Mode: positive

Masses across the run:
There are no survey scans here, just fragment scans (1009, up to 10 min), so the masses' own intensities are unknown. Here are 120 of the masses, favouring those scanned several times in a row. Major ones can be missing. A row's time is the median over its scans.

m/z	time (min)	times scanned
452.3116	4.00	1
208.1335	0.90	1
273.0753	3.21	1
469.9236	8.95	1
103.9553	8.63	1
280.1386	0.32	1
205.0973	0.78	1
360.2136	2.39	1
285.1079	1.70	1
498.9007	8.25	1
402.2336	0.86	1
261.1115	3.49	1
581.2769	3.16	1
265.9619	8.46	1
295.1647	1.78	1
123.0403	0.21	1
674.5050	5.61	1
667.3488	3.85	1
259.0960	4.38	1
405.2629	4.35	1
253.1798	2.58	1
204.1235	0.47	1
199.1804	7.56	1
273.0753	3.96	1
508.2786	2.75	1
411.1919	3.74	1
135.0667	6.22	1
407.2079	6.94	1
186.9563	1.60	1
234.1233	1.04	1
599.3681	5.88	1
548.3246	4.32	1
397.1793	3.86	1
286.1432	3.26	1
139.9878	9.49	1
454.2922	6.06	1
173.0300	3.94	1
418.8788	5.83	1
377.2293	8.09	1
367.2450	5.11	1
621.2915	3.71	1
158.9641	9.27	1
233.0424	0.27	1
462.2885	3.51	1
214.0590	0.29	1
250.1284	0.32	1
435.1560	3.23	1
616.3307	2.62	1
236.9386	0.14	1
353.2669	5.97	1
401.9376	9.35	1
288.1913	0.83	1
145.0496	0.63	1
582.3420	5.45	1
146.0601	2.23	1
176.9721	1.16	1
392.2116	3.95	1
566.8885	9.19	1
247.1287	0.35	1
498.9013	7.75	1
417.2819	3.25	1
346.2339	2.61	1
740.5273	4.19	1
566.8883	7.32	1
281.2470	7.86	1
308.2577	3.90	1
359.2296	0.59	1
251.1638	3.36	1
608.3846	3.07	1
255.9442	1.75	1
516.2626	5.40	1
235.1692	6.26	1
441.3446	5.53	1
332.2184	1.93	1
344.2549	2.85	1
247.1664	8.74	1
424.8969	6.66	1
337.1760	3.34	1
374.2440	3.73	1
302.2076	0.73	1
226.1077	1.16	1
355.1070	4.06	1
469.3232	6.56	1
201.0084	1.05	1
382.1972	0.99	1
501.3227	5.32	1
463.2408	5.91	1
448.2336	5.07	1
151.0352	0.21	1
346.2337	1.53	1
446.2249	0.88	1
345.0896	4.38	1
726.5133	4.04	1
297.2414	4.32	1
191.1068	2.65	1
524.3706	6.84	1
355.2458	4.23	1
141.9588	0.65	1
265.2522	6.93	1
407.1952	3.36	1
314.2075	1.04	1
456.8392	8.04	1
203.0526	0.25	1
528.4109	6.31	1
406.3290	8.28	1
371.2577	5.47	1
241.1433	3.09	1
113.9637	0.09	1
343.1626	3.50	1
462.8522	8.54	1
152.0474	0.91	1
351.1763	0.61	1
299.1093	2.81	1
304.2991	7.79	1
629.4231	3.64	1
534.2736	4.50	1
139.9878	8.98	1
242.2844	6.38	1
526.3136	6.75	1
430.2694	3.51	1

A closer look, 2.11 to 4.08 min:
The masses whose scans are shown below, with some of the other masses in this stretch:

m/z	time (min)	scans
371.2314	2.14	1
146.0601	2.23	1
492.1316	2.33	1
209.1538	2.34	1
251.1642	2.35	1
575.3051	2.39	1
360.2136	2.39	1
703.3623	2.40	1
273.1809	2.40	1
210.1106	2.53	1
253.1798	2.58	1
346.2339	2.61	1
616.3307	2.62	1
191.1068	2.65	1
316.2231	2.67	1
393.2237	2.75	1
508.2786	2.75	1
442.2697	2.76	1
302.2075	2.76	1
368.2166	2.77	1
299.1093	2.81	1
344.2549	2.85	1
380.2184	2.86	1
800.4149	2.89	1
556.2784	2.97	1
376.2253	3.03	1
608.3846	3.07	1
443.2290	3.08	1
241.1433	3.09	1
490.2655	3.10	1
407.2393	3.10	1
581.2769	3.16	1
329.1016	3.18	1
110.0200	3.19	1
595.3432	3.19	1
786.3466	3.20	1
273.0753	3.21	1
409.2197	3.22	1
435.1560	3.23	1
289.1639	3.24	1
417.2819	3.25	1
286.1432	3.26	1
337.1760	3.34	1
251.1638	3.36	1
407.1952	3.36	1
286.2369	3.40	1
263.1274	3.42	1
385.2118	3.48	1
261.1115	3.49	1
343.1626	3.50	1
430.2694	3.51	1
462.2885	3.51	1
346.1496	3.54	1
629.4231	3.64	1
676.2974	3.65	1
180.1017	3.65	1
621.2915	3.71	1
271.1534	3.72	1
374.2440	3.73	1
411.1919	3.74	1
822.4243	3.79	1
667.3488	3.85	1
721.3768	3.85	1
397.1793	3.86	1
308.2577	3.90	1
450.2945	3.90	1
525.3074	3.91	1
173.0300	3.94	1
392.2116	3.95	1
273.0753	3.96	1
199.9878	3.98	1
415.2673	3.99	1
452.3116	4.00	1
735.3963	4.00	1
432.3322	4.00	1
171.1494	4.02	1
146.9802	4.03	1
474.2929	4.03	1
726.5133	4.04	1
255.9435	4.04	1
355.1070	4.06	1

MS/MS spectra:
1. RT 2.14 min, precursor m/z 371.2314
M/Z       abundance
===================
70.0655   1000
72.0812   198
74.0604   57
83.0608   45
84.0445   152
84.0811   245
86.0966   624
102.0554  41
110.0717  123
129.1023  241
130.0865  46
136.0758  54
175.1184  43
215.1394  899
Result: Likely formula C17H30N4O5 ([M+H]+, ion C17H31N4O5+). Likely class: Polypeptides.
Ranked candidates for C17H30N4O5 [M+H]+:
  CC(C)C(NC(=O)C1CCCN1C(=O)C(NC(=O)CN)C(C)C)C(=O)O (in silico) (0.13)
  CCC(C)C(NC(N)=O)C(=O)N1CCCC1C(=O)NC(C(=O)O)C(C)C (in silico) (0.03)
  none of these (0.84)
Fragment ions:
  m/z 215.1394 C10H19N2O3+ (C7H12N2O2 lost)
  m/z 175.1184 C6H15N4O2+ (C11H16O3 lost)
  m/z 136.0758 C8H10NO+
  m/z 130.0865 C6H12NO2+
  m/z 129.1023 C6H13N2O+
  m/z 110.0717 C5H8N3+
  m/z 102.0554 C4H8NO2+
  m/z 86.0966 C5H12N+
  m/z 84.0811 C5H10N+
  m/z 84.0445 C4H6NO+
  m/z 83.0608 C4H7N2+
  m/z 74.0604 C3H8NO+
  m/z 72.0812 C4H10N+
  m/z 70.0655 C4H8N+

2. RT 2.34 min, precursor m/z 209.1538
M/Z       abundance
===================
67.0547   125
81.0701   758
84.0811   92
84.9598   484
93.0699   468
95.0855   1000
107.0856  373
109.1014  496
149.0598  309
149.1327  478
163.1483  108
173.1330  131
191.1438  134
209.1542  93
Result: Composition C13H21O2+; not identified further.
Fragment ions:
  m/z 209.1542 C13H21O2+ precursor
  m/z 191.1438 C13H19O+ (H2O lost)
  m/z 173.1330 C13H17+ (2 H2O lost)
  m/z 163.1483 C12H19+ (CH2O2 lost)
  m/z 149.1327 C11H17+ (C2H4O2 lost)
  m/z 109.1014 C8H13+ (C5H8O2 lost)
  m/z 107.0856 C8H11+ (C5H10O2 lost)
  m/z 95.0855 C7H11+ (C6H10O2 lost)
  m/z 93.0699 C7H9+ (C6H12O2 lost)
  m/z 81.0701 C6H9+ (C7H12O2 lost)
  m/z 67.0547 C5H7+ (C8H14O2 lost)

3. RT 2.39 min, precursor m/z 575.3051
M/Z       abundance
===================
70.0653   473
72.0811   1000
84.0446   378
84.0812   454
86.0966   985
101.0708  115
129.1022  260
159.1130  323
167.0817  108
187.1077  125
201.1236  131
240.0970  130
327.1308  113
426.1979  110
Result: Likely formula C24H42N6O10 ([M+H]+, ion C24H43N6O10+). Likely class: Carboxylic acids and derivatives.
Fragment ions:
  m/z 426.1979 C18H28N5O7+ (C6H15NO3 lost)
  m/z 327.1308 C13H19N4O6+
  m/z 201.1236 C9H17N2O3+
  m/z 187.1077 C8H15N2O3+
  m/z 167.0817 C8H11N2O2+
  m/z 159.1130 C7H15N2O2+
  m/z 129.1022 C6H13N2O+
  m/z 101.0708 C4H9N2O+
  m/z 86.0966 C5H12N+
  m/z 84.0812 C5H10N+
  m/z 84.0446 C4H6NO+
  m/z 72.0811 C4H10N+
  m/z 70.0653 C4H8N+

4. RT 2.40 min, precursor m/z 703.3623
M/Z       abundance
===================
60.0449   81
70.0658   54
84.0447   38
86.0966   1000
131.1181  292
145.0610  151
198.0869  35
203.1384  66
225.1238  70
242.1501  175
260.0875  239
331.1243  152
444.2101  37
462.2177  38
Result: Likely formula C29H50N8O12 ([M+H]+, ion C29H51N8O12+).
Fragment ions:
  m/z 260.0875 C9H14N3O6+
  m/z 242.1501 C11H20N3O3+
  m/z 225.1238 C11H17N2O3+
  m/z 203.1384 C9H19N2O3+
  m/z 145.0610 C5H9N2O3+
  m/z 131.1181 C6H15N2O+
  m/z 86.0966 C5H12N+
  m/z 70.0658 C4H8N+
  m/z 60.0449 C2H6NO+

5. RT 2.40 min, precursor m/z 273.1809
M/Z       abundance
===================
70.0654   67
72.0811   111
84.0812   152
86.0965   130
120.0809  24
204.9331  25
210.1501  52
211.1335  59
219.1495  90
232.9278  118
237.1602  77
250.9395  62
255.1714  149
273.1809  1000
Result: Ion formula probably C13H25N2O4+.
Fragment ions:
  m/z 273.1809 C13H25N2O4+ precursor
  m/z 255.1714 C13H23N2O3+ (H2O lost)
  m/z 237.1602 C13H21N2O2+ (2 H2O lost)
  m/z 219.1495 C13H19N2O+ (3 H2O lost)
  m/z 211.1335 C12H19O3+ (CH6N2O lost)
  m/z 210.1501 C12H20NO2+ (CH5NO2 lost)
  m/z 120.0809 C8H10N+
  m/z 86.0965 C5H12N+ (C8H13NO4 lost)
  m/z 84.0812 C5H10N+ (C8H15NO4 lost)
  m/z 72.0811 C4H10N+
  m/z 70.0654 C4H8N+

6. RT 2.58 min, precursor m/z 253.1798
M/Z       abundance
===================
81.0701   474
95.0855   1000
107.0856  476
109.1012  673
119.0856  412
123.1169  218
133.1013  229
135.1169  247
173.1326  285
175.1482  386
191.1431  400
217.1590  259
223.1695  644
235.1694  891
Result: Likely formula C15H24O3 ([M+H]+, ion C15H25O3+).
Fragment ions:
  m/z 235.1694 C15H23O2+ (H2O lost)
  m/z 223.1695 C14H23O2+ (CH2O lost)
  m/z 217.1590 C15H21O+ (2 H2O lost)
  m/z 191.1431 C13H19O+ (C2H6O2 lost)
  m/z 175.1482 C13H19+ (C2H6O3 lost)
  m/z 173.1326 C13H17+
  m/z 135.1169 C10H15+ (C5H10O3 lost)
  m/z 133.1013 C10H13+ (C5H12O3 lost)
  m/z 123.1169 C9H15+ (C6H10O3 lost)
  m/z 119.0856 C9H11+ (C6H14O3 lost)
  m/z 109.1012 C8H13+ (C7H12O3 lost)
  m/z 107.0856 C8H11+ (C7H14O3 lost)
  m/z 95.0855 C7H11+ (C8H14O3 lost)
  m/z 81.0701 C6H9+ (C9H16O3 lost)

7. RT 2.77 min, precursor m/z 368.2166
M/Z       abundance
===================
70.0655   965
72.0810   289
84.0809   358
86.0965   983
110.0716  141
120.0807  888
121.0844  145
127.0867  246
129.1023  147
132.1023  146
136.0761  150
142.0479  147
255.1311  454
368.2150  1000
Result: Likely formula C16H31N3O5 ([M+Na]+, ion C16H31N3NaO5+).
Fragment ions:
  m/z 368.2150 C16H31N3NaO5+ precursor
  m/z 255.1311 C10H20N2NaO4+ (C6H11NO lost)
  m/z 142.0479 C4H9NNaO3+
  m/z 136.0761 C8H10NO+
  m/z 132.1023 C6H14NO2+
  m/z 129.1023 C6H13N2O+
  m/z 127.0867 C6H11N2O+
  m/z 120.0807 C8H10N+
  m/z 110.0716 C5H8N3+
  m/z 86.0965 C5H12N+
  m/z 84.0809 C5H10N+
  m/z 72.0810 C4H10N+
  m/z 70.0655 C4H8N+

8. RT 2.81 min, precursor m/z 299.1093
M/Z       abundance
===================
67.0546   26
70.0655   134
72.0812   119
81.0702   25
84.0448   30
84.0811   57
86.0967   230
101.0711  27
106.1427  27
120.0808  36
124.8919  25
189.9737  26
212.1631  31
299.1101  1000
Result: [2M+H]+ of C5H11NO2S; best candidate, uncertain: Methionine, CSCCC(N)C(=O)O. Another ion of the same compound would help confirm this.
Fragment ions:
  m/z 299.1101 C10H23N2O4S2+ precursor
  m/z 120.0808 C8H10N+
  m/z 101.0711 C4H9N2O+ (C6H14O3S2 lost)
  m/z 86.0967 C5H12N+
  m/z 84.0811 C5H10N+
  m/z 84.0448 C4H6NO+
  m/z 81.0702 C6H9+
  m/z 72.0812 C4H10N+
  m/z 70.0655 C4H8N+
  m/z 67.0546 C5H7+

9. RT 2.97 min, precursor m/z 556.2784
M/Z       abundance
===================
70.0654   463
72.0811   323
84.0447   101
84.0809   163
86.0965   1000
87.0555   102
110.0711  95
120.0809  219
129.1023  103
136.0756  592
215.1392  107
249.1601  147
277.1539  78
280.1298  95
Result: Composition C28H38N5O7+; not identified further. Likely class: Polypeptides.
Fragment ions:
  m/z 280.1298 C13H18N3O4+
  m/z 277.1539 C15H21N2O3+
  m/z 249.1601 C14H21N2O2+
  m/z 215.1392 C10H19N2O3+
  m/z 136.0756 C8H10NO+
  m/z 129.1023 C6H13N2O+
  m/z 120.0809 C8H10N+
  m/z 110.0711 C5H8N3+
  m/z 87.0555 C3H7N2O+
  m/z 86.0965 C5H12N+
  m/z 84.0809 C5H10N+
  m/z 84.0447 C4H6NO+
  m/z 72.0811 C4H10N+
  m/z 70.0654 C4H8N+

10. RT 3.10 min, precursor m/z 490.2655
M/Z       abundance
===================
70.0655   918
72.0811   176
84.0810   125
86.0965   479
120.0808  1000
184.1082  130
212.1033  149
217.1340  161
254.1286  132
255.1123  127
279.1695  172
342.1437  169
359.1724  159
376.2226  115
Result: Likely formula C24H35N5O6 ([M+H]+, ion C24H36N5O6+).
Ranked candidates for C24H35N5O6 [M+H]+:
  CC(C)CC(NC(=O)C(Cc1ccccc1)NC(=O)C1CCCN1C(=O)C(N)CC(N)=O)C(=O)O (in silico) (0.08)
  CCC(C)C(NC(=O)C(Cc1ccccc1)NC(=O)C1CCCN1C(=O)C(N)CC(N)=O)C(=O)O (in silico) (0.06)
  none of these (0.86)
Fragment ions:
  m/z 376.2226 C20H30N3O4+ (C4H6N2O2 lost)
  m/z 359.1724 C18H23N4O4+ (C6H13NO2 lost)
  m/z 342.1437 C18H20N3O4+ (C6H16N2O2 lost)
  m/z 279.1695 C15H23N2O3+
  m/z 255.1123 C15H15N2O2+
  m/z 254.1286 C15H16N3O+
  m/z 217.1340 C13H17N2O+
  m/z 212.1033 C9H14N3O3+
  m/z 184.1082 C8H14N3O2+
  m/z 120.0808 C8H10N+
  m/z 86.0965 C5H12N+
  m/z 84.0810 C5H10N+
  m/z 72.0811 C4H10N+
  m/z 70.0655 C4H8N+

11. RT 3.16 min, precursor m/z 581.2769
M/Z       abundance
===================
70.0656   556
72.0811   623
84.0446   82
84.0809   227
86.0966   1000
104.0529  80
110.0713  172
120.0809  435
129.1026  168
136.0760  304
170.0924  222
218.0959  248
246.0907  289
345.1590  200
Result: Low-mass fragments fit 136.0760 C8H10NO+, 129.1026 C6H13N2O+, 120.0809 C8H10N+, 110.0713 C5H8N3+, 86.0966 C5H12N+, 84.0809 C5H10N+, 84.0446 C4H6NO+, 72.0811 C4H10N+, 70.0656 C4H8N+. Commonly read as 136.0760 (tyrosine immonium), 120.0809 (phenylalanine immonium), 110.0713 (histidine immonium), though other structures fit.

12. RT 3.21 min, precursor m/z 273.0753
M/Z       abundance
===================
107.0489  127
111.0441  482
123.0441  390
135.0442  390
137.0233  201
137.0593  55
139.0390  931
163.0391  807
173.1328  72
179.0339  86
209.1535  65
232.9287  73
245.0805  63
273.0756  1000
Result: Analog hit: Dihydrodaidzein | O=C1c2ccc(O)cc2OCC1c1ccc(O)cc1 | [M+H]+ | delta +15.9949 | +O. Likely C15H12O5, observed as [M+H]+. Reads as an extra oxygen (hydroxylated or oxidized form). The scaffold is a hypothesis.
Fragment ions:
  m/z 273.0756 C15H13O5+ precursor
  m/z 245.0805 C14H13O4+ (CO lost)
  m/z 179.0339 C9H7O4+ (C6H6O lost)
  m/z 163.0391 C9H7O3+ (C6H6O2 lost)
  m/z 139.0390 C7H7O3+ (C8H6O2 lost)
  m/z 137.0593 C8H9O2+ (C7H4O3 lost)
  m/z 137.0233 C7H5O3+ (C8H8O2 lost)
  m/z 135.0442 C8H7O2+ (C7H6O3 lost)
  m/z 123.0441 C7H7O2+ (C8H6O3 lost)
  m/z 111.0441 C6H7O2+ (C9H6O3 lost)
  m/z 107.0489 C7H7O+ (C8H6O4 lost)

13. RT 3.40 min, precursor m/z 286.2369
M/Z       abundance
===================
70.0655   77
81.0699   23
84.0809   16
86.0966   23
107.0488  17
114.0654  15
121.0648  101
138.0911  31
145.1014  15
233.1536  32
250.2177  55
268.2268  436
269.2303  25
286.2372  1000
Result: Likely formula C16H31NO3 ([M+H]+, ion C16H32NO3+).
Ranked candidates for C16H31NO3 [M+H]+:
  CC1NC(CCCCCCCCCC(=O)O)CCC1O (in silico) (0.14)
  none of these (0.86)
Fragment ions:
  m/z 286.2372 C16H32NO3+ precursor
  m/z 268.2268 C16H30NO2+ (H2O lost)
  m/z 250.2177 C16H28NO+ (2 H2O lost)
  m/z 138.0911 C8H12NO+
  m/z 121.0648 C8H9O+
  m/z 86.0966 C5H12N+
  m/z 81.0699 C6H9+
  m/z 70.0655 C4H8N+

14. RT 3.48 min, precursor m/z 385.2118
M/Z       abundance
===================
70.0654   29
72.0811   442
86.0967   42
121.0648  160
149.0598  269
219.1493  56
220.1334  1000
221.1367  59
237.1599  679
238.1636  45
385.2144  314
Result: Composition C22H29N2O4+; not identified further.
Fragment ions:
  m/z 385.2144 C22H29N2O4+ precursor
  m/z 237.1599 C13H21N2O2+ (C9H8O2 lost)
  m/z 220.1334 C13H18NO2+ (C9H11NO2 lost)
  m/z 219.1493 C13H19N2O+ (C9H10O3 lost)
  m/z 149.0598 C9H9O2+
  m/z 121.0648 C8H9O+
  m/z 86.0967 C5H12N+
  m/z 72.0811 C4H10N+

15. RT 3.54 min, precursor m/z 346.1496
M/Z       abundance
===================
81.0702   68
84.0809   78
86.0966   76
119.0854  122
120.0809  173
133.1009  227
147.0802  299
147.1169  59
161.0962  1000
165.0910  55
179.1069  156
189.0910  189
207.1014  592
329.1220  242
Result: Composition C15H24NO8+; not identified further.
Fragment ions:
  m/z 329.1220 C15H21O8+ (NH3 lost)
  m/z 207.1014 C12H15O3+ (C3H9NO5 lost)
  m/z 189.0910 C12H13O2+
  m/z 179.1069 C11H15O2+ (C4H9NO6 lost)
  m/z 165.0910 C10H13O2+ (C5H11NO6 lost)
  m/z 161.0962 C11H13O+ (C4H11NO7 lost)
  m/z 147.1169 C11H15+ (C4H9NO8 lost)
  m/z 147.0802 C10H11O+ (C5H13NO7 lost)
  m/z 133.1009 C10H13+
  m/z 119.0854 C9H11+
  m/z 81.0702 C6H9+

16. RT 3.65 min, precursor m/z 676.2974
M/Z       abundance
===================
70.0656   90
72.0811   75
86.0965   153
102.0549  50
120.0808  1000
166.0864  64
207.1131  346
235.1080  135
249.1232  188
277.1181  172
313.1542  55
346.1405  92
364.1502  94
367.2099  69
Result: Likely formula C35H41N5O9 ([M+H]+, ion C35H42N5O9+). Likely class: Carboxylic acids and derivatives.
Ranked candidates for C35H41N5O9 [M+H]+:
  NC(Cc1ccccc1)C(=O)NC(CCC(=O)O)C(=O)NC(CO)C(=O)NC(Cc1ccccc1)C(=O)NC(Cc1ccccc1)C(=O)O (in silico) (0.19)
  NC(CO)C(=O)NC(Cc1ccccc1)C(=O)NC(CCC(=O)O)C(=O)NC(Cc1ccccc1)C(=O)NC(Cc1ccccc1)C(=O)O (in silico) (0.03)
  none of these (0.78)
Fragment ions:
  m/z 364.1502 C17H22N3O6+
  m/z 346.1405 C17H20N3O5+
  m/z 313.1542 C18H21N2O3+
  m/z 277.1181 C14H17N2O4+
  m/z 249.1232 C13H17N2O3+
  m/z 235.1080 C12H15N2O3+
  m/z 207.1131 C11H15N2O2+
  m/z 166.0864 C9H12NO2+
  m/z 120.0808 C8H10N+
  m/z 102.0549 C4H8NO2+
  m/z 86.0965 C5H12N+
  m/z 72.0811 C4H10N+
  m/z 70.0656 C4H8N+

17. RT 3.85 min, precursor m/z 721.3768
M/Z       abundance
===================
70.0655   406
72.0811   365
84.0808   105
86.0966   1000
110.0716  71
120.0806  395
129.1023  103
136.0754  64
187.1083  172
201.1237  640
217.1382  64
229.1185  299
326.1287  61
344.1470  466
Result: Likely formula C34H52N6O11 ([M+H]+, ion C34H53N6O11+). Likely class: Polypeptides.
Fragment ions:
  m/z 326.1287 C21H16N3O+
  m/z 229.1185 C10H17N2O4+
  m/z 201.1237 C9H17N2O3+
  m/z 187.1083 C8H15N2O3+
  m/z 136.0754 C8H10NO+
  m/z 129.1023 C6H13N2O+
  m/z 120.0806 C8H10N+
  m/z 110.0716 C5H8N3+
  m/z 86.0966 C5H12N+
  m/z 84.0808 C5H10N+
  m/z 72.0811 C4H10N+
  m/z 70.0655 C4H8N+

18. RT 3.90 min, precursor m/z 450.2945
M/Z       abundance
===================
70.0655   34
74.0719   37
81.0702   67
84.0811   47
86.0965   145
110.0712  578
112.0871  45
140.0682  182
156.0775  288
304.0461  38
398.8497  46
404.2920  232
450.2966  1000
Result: Likely formula C24H39N3O5 ([M+H]+, ion C24H40N3O5+). Likely class: Carboxylic acids and derivatives.
Fragment ions:
  m/z 450.2966 C24H40N3O5+ precursor
  m/z 404.2920 C23H38N3O3+ (CH2O2 lost)
  m/z 156.0775 C6H10N3O2+
  m/z 112.0871 C5H10N3+
  m/z 110.0712 C5H8N3+
  m/z 86.0965 C5H12N+
  m/z 84.0811 C5H10N+
  m/z 81.0702 C6H9+
  m/z 70.0655 C4H8N+

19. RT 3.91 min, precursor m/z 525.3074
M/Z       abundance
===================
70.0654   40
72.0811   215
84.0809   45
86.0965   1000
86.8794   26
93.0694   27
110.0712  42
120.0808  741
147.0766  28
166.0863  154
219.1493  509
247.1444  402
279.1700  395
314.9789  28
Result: Composition C29H41N4O5+; not identified further.
Fragment ions:
  m/z 279.1700 C15H23N2O3+
  m/z 247.1444 C14H19N2O2+
  m/z 219.1493 C13H19N2O+
  m/z 166.0863 C9H12NO2+
  m/z 120.0808 C8H10N+
  m/z 110.0712 C5H8N3+
  m/z 86.0965 C5H12N+
  m/z 84.0809 C5H10N+
  m/z 72.0811 C4H10N+
  m/z 70.0654 C4H8N+

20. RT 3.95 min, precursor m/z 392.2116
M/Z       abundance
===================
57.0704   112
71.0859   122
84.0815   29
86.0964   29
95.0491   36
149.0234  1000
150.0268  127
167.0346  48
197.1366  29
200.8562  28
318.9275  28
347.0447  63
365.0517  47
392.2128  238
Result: Likely formula C20H32O6 ([M+Na]+, ion C20H32NaO6+). What was isolated is the M+1 isotope of that ion.

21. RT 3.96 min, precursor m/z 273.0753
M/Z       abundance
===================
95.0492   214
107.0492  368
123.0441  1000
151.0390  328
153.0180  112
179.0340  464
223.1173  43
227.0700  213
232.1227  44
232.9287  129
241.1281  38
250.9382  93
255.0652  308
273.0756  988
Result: [M+H]+ of C15H12O5; best candidate, uncertain: BIDD:ER0071, O=C1c2c(O)cc(O)cc2OCC1c1ccc(O)cc1. Likely class: Isoflavonoids.
Ranked candidates for C15H12O5 [M+H]+:
  BIDD:ER0071, O=C1c2c(O)cc(O)cc2OCC1c1ccc(O)cc1 (0.52)
  6-Hydroxydihydrodaidzein, O=C1c2cc(O)c(O)cc2OCC1c1ccc(O)cc1 (0.18)
  8-Hydroxydihydrodaidzein, O=C1c2ccc(O)c(O)c2OCC1c1ccc(O)cc1 (0.05)
  7,8-dihydroxy-3-(4-hydroxyphenyl)-3,4-dihydrochromen-2-one, O=C1Oc2c(ccc(O)c2O)CC1c1ccc(O)cc1 (0.04)
  none of these (0.21)
Fragment ions:
  m/z 273.0756 C15H13O5+ precursor
  m/z 255.0652 C15H11O4+ (H2O lost)
  m/z 227.0700 C14H11O3+ (CH2O2 lost)
  m/z 179.0340 C9H7O4+ (C6H6O lost)
  m/z 153.0180 C7H5O4+ (C8H8O lost)
  m/z 151.0390 C8H7O3+ (C7H6O2 lost)
  m/z 123.0441 C7H7O2+ (C8H6O3 lost)
  m/z 107.0492 C7H7O+ (C8H6O4 lost)
  m/z 95.0492 C6H7O+ (C9H6O4 lost)

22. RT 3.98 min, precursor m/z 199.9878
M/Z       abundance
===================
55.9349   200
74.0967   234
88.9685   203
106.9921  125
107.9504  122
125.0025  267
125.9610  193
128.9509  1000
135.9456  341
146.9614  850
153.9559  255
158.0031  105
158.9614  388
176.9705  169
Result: Likely inorganic or metal-containing ion.

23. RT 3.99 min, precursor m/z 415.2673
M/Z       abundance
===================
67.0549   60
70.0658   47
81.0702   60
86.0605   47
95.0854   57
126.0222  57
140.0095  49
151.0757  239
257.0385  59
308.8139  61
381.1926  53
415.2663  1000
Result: Low-mass fragments fit 95.0854 C7H11+, 86.0605 C4H8NO+, 81.0702 C6H9+, 70.0658 C4H8N+, 67.0549 C5H7+. Commonly read as 70.0658 (proline immonium), though other structures fit.

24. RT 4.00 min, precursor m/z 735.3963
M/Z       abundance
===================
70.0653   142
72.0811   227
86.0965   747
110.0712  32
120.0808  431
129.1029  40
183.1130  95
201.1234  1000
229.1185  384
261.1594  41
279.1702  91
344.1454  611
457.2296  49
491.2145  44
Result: Likely formula C35H54N6O11 ([M+H]+, ion C35H55N6O11+). Likely class: Polypeptides.
Fragment ions:
  m/z 491.2145 C23H31N4O8+
  m/z 457.2296 C20H33N4O8+
  m/z 279.1702 C15H23N2O3+
  m/z 261.1594 C15H21N2O2+
  m/z 229.1185 C10H17N2O4+
  m/z 201.1234 C9H17N2O3+
  m/z 183.1130 C9H15N2O2+
  m/z 120.0808 C8H10N+
  m/z 86.0965 C5H12N+
  m/z 72.0811 C4H10N+
  m/z 70.0653 C4H8N+

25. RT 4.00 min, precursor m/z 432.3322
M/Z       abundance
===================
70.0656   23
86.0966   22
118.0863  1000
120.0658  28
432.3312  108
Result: Ion formula probably C23H46NO6+. This spectrum alone may not be enough to confirm it.

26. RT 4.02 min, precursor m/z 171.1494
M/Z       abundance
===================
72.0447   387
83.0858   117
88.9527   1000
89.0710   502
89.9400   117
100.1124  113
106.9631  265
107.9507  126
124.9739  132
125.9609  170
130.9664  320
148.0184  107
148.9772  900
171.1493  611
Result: Likely formula C9H18N2O ([M+H]+, ion C9H19N2O+). Much of the strong signal is not assigned to this ion.

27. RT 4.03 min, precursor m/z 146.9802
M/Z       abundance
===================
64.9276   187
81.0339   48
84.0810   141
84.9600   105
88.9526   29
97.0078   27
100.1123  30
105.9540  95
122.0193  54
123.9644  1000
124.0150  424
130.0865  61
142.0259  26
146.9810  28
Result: Likely inorganic or metal-containing ion. This scan alone may not settle the call.

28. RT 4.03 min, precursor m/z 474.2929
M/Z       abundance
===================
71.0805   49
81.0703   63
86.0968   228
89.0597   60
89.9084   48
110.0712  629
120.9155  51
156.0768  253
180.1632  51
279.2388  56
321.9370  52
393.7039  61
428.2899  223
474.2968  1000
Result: Ion formula probably C26H40N3O5+. This scan alone may not settle the call.
Fragment ions:
  m/z 474.2968 C26H40N3O5+ precursor
  m/z 428.2899 C25H38N3O3+ (CH2O2 lost)
  m/z 156.0768 C6H10N3O2+
  m/z 110.0712 C5H8N3+
  m/z 86.0968 C5H12N+
  m/z 81.0703 C6H9+

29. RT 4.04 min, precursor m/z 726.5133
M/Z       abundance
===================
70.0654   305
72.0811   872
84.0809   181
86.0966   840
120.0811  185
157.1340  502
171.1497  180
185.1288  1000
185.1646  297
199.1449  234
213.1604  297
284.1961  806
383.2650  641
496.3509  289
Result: Likely formula C36H67N7O8 ([M+H]+, ion C36H68N7O8+). Likely class: Carboxylic acids and derivatives.
Fragment ions:
  m/z 496.3509 C25H46N5O5+
  m/z 284.1961 C14H26N3O3+
  m/z 213.1604 C11H21N2O2+
  m/z 199.1449 C10H19N2O2+
  m/z 185.1646 C10H21N2O+
  m/z 185.1288 C9H17N2O2+
  m/z 171.1497 C9H19N2O+
  m/z 157.1340 C8H17N2O+
  m/z 120.0811 C8H10N+
  m/z 86.0966 C5H12N+
  m/z 84.0809 C5H10N+
  m/z 72.0811 C4H10N+
  m/z 70.0654 C4H8N+

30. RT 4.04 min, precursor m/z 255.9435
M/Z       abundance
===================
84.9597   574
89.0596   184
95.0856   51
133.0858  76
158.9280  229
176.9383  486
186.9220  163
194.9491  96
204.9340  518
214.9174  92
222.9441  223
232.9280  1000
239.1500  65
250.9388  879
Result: Likely inorganic or metal-containing ion.

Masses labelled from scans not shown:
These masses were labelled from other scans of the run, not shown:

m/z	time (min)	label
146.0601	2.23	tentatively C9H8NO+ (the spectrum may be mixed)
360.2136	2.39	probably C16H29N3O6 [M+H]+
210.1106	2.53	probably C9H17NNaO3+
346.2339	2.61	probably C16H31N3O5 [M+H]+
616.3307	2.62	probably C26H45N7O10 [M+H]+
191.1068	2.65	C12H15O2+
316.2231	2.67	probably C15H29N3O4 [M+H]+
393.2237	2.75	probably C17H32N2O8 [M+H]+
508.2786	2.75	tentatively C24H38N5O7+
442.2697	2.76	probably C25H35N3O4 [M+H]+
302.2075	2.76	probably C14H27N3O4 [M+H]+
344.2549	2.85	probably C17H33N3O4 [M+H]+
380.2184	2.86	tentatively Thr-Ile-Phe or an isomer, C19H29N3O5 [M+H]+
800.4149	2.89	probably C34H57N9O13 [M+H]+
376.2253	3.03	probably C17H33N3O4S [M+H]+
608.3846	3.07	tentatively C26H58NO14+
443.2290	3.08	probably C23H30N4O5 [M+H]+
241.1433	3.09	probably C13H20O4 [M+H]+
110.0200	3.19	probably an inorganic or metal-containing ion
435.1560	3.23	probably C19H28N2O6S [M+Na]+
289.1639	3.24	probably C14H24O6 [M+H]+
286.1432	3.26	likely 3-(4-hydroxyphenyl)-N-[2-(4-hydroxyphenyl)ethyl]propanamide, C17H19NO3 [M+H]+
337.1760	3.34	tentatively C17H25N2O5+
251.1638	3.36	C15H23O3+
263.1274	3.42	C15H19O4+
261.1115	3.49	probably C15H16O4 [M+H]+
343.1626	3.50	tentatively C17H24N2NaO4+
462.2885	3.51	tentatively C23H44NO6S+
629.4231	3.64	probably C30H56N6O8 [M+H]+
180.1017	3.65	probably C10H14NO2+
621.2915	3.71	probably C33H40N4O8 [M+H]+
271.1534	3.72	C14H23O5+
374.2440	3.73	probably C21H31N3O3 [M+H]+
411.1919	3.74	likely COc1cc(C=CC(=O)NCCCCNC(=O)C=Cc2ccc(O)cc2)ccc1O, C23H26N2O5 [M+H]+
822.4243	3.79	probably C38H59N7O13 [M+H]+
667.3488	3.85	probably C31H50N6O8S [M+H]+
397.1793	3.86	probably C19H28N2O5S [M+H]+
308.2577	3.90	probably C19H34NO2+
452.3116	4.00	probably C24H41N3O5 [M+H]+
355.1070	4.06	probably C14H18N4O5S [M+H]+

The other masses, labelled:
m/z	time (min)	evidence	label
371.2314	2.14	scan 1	probably C17H30N4O5 [M+H]+
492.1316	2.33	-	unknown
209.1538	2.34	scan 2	C13H21O2+
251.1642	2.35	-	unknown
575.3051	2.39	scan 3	probably C24H42N6O10 [M+H]+
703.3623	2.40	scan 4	probably C29H50N8O12 [M+H]+
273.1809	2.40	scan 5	tentatively C13H25N2O4+
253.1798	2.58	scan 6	probably C15H24O3 [M+H]+
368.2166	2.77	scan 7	probably C16H31N3O5 [M+Na]+
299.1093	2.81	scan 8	tentatively Methionine, C5H11NO2S [2M+H]+
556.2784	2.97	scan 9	C28H38N5O7+
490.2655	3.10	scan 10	probably C24H35N5O6 [M+H]+
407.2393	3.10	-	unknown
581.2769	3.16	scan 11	unknown
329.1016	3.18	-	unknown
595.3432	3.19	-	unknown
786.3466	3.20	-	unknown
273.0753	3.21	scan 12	probably C15H12O5 [M+H]+
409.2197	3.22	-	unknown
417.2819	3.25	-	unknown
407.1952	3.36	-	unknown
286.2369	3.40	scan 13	probably C16H31NO3 [M+H]+
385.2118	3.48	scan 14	C22H29N2O4+
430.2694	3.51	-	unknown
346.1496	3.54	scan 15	C15H24NO8+
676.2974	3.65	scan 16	probably C35H41N5O9 [M+H]+
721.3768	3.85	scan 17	probably C34H52N6O11 [M+H]+
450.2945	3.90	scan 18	probably C24H39N3O5 [M+H]+
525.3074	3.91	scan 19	C29H41N4O5+
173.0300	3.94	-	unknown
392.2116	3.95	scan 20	perhaps an isotope peak of C20H32NaO6+
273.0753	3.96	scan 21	tentatively BIDD:ER0071, C15H12O5 [M+H]+
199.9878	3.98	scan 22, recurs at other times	probably an inorganic or metal-containing ion (perhaps background, or a peak's tail)
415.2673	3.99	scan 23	unknown
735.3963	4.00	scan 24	probably C35H54N6O11 [M+H]+
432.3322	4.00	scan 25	tentatively C23H46NO6+
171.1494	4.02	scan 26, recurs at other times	probably C9H18N2O [M+H]+ (the spectrum may be mixed) (perhaps background, or a peak's tail)
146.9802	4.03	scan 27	probably an inorganic or metal-containing ion
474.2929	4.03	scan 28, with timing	tentatively C26H40N3O5+, though it may just be [M+Na]+ of the molecule that gives 452.3116 (C24H41N3O5)
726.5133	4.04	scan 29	probably C36H67N7O8 [M+H]+
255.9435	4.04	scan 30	probably an inorganic or metal-containing ion